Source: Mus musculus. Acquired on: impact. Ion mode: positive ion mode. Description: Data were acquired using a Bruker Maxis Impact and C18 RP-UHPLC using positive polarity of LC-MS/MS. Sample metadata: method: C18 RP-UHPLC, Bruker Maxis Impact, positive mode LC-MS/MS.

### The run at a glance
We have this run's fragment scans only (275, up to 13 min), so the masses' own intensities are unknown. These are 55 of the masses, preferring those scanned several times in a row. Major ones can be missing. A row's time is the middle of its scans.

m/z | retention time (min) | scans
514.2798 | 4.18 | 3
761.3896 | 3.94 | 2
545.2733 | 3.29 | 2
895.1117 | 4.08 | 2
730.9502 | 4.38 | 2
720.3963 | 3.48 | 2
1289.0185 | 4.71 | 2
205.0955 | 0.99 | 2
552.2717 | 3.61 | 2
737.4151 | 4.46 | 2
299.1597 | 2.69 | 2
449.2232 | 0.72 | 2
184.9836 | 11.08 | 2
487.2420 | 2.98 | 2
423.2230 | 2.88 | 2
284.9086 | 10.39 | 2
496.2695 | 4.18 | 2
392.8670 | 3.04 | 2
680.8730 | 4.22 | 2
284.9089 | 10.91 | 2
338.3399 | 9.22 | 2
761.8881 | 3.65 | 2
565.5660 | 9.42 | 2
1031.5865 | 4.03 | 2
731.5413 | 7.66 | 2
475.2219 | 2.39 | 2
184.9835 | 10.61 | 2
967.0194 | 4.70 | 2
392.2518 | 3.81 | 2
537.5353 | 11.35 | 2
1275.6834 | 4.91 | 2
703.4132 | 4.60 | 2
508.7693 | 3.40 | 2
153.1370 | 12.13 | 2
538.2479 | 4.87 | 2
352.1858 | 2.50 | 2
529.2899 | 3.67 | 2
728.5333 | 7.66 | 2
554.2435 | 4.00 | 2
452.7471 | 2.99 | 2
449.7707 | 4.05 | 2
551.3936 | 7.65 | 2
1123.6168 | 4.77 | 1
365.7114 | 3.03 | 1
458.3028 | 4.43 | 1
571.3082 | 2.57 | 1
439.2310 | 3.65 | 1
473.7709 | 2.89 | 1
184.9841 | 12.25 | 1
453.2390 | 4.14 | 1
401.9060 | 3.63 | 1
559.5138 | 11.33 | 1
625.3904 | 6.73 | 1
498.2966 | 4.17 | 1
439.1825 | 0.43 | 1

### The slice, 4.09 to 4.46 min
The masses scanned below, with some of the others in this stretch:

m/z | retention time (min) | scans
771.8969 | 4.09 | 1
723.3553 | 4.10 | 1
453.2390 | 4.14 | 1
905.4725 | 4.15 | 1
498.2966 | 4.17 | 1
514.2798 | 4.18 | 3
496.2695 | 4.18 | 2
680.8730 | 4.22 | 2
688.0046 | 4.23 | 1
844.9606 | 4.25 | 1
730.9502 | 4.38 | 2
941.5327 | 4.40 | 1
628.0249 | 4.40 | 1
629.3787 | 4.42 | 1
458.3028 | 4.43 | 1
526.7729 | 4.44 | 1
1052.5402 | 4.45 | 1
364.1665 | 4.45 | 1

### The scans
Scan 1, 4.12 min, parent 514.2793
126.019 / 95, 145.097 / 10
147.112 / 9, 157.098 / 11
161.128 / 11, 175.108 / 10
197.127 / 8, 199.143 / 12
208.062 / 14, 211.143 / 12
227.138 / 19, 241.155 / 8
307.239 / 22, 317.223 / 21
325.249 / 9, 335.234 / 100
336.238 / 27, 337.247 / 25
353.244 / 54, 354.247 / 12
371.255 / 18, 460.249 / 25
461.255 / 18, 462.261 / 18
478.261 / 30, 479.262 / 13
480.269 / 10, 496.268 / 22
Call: [M+H]+ of C26H43NO7S; best candidate, uncertain: 7-oxo-taurodeoxycholate, CC(CCC(=O)NCCS(=O)(=O)O)C1CCC2C3C(=O)CC4CC(O)CCC4(C)C3CC(O)C12C. Class: Steroids and steroid derivatives.
Possible structures for C26H43NO7S [M+H]+ (probability): 0.68 7-oxo-taurodeoxycholate, CC(CCC(=O)NCCS(=O)(=O)O)C1CCC2C3C(=O)CC4CC(O)CCC4(C)C3CC(O)C12C | 0.32 not listed
Assigned peaks: m/z 496.268 C26H42NO6S+ loss of H2O | m/z 461.255 C26H39NO4S+• | m/z 460.249 C26H38NO4S+ loss of 3 H2O | m/z 353.244 C24H33O2+ | m/z 337.247 C24H33O+ | m/z 335.234 C24H31O+ | m/z 325.249 C23H33O+ | m/z 317.223 C24H29+ | m/z 307.239 C23H31+ | m/z 241.155 C17H21O+ | m/z 208.062 C7H14NO4S+

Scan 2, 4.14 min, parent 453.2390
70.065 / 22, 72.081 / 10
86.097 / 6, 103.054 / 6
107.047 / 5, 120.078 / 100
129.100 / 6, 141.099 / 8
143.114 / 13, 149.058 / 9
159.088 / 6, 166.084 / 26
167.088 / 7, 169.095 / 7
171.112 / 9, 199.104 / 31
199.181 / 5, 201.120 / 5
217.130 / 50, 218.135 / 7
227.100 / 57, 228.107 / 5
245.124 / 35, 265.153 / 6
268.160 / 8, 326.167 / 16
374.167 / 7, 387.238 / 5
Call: Fragments with one fitting formula: 72.081 C4H10N+, 70.065 C4H8N+.

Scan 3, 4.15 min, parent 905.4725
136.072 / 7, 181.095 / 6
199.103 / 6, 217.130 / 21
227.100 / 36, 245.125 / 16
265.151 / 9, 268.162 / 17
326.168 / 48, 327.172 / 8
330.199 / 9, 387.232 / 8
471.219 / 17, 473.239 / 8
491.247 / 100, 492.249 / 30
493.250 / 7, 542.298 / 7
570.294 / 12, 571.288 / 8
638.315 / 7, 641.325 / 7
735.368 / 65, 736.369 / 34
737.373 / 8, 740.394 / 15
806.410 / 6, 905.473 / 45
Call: [M+H]+ of C46H64N8O11; probably CC(NC(=O)C(N)C(C)C)C(=O)N1CCCC1C(=O)NC(Cc1ccccc1)C(=O)N1CCCC1C(=O)NC(CCC(=O)O)C(=O)NC(C(=O)NC(Cc1ccccc1)C(=O)O)C(C)C or a near isomer. Class: Carboxylic acids and derivatives.
Assigned peaks: m/z 905.473 precursor | m/z 736.369 C40H54N3O10+ | m/z 268.162 C13H22N3O3+ | m/z 265.151 C14H21N2O3+ | m/z 227.100 C10H15N2O4+ | m/z 181.095 C9H13N2O2+

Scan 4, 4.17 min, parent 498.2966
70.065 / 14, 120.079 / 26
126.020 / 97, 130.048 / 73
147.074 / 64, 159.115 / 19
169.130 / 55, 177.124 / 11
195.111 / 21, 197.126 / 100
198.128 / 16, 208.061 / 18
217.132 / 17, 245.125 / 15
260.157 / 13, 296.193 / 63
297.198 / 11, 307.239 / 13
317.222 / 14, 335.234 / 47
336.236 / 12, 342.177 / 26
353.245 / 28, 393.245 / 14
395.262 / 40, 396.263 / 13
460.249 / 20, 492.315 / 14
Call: Fragments with one fitting formula: 159.115 C12H15+, 130.048 C5H8NO3+, 120.079 C8H10N+, 70.065 C4H8N+.

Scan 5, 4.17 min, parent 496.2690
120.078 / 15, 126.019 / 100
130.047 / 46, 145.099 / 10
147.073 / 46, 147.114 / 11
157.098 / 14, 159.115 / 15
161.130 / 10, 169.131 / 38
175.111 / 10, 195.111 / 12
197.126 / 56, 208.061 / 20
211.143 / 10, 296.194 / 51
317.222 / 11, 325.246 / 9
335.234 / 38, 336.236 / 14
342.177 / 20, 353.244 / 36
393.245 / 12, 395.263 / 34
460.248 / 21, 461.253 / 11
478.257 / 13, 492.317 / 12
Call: Appears at about the same time as scan 1, and together they fit one molecule, C26H43NO7S, as [M+H]+ there and [M+H-H2O]+ here. So this ion is probably C26H42NO6S+.

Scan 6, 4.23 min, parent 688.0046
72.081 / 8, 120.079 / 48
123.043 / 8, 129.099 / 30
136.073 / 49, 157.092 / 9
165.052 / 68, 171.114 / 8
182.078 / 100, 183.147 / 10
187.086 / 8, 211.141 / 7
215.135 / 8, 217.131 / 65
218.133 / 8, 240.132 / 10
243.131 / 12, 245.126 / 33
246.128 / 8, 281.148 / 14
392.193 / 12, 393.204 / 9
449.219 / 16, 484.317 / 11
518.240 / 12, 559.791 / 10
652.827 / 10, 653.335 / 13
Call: Fragments with one fitting formula: 171.114 C13H15+, 123.043 C7H7O2+, 120.079 C8H10N+, 72.081 C4H10N+.

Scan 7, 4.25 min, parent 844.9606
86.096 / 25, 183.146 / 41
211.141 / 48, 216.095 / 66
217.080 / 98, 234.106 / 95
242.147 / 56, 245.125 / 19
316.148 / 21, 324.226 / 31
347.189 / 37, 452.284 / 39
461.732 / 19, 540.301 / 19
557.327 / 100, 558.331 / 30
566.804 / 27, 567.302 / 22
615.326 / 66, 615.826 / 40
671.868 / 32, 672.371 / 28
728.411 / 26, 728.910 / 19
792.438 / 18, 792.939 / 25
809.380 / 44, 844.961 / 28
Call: Fragments with one fitting formula: 86.096 C5H12N+.

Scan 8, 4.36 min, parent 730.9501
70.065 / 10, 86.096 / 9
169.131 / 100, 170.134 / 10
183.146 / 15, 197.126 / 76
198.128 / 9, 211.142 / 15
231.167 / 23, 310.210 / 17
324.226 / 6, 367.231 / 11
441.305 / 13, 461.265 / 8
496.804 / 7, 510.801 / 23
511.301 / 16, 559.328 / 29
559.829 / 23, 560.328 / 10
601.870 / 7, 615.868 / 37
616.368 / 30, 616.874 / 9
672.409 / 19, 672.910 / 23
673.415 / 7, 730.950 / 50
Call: Fragments with one fitting formula: 86.096 C5H12N+, 70.065 C4H8N+.

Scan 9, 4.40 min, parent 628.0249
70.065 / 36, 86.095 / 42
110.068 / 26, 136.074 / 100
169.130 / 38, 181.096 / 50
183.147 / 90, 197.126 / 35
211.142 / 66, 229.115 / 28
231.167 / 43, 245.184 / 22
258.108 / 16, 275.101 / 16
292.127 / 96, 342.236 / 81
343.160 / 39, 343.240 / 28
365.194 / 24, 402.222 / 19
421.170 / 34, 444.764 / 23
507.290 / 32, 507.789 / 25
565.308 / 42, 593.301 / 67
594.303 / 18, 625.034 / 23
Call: Fragments with one fitting formula: 86.095 C5H12N+, 70.065 C4H8N+.

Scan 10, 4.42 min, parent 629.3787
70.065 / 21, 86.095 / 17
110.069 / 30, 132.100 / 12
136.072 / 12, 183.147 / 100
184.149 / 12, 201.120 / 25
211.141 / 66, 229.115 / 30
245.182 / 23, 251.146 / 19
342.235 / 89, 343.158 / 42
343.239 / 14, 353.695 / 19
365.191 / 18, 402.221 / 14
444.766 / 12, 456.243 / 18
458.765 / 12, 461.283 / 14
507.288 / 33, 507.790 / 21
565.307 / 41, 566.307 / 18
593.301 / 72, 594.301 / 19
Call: Fragments with one fitting formula: 110.069 C5H8N3+, 86.095 C5H12N+, 70.065 C4H8N+.

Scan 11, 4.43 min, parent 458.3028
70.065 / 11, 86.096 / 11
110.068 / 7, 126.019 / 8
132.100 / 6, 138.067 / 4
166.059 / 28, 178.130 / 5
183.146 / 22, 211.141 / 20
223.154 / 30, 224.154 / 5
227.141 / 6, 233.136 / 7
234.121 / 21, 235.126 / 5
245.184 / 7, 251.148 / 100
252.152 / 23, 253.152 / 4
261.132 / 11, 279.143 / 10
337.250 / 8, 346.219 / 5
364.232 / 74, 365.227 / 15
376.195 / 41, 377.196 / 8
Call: Fragments with one fitting formula: 86.096 C5H12N+, 70.065 C4H8N+.

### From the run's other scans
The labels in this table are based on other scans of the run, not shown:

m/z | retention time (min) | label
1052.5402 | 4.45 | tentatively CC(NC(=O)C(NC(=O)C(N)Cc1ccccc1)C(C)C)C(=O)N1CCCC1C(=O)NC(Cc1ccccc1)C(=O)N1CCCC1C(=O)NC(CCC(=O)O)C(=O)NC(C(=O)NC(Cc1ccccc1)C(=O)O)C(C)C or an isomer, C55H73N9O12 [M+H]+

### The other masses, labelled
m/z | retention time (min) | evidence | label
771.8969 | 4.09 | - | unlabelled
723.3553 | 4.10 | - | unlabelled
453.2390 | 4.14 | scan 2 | unlabelled
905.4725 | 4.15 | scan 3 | likely CC(NC(=O)C(N)C(C)C)C(=O)N1CCCC1C(=O)NC(Cc1ccccc1)C(=O)N1CCCC1C(=O)NC(CCC(=O)O)C(=O)NC(C(=O)NC(Cc1ccccc1)C(=O)O)C(C)C or an isomer, C46H64N8O11 [M+H]+
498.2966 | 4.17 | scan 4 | unlabelled
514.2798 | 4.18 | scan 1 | tentatively 7-oxo-taurodeoxycholate, C26H43NO7S [M+H]+
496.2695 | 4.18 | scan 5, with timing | probably [M+H-H2O]+ of the molecule that gives 514.2798 (tentatively 7-oxo-taurodeoxycholate)
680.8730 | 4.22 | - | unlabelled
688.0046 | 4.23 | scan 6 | unlabelled
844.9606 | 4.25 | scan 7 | unlabelled
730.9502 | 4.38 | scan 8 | unlabelled
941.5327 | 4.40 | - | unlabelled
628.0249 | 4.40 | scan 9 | unlabelled
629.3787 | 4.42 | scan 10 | unlabelled
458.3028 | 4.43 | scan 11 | unlabelled
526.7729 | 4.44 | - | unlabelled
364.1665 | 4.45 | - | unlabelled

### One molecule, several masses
- At 4.18 min, 2 masses probably come from one molecule, tentatively 7-oxo-taurodeoxycholate (C26H43NO7S): 514.2798 [M+H]+ and 496.2695 [M+H-H2O]+.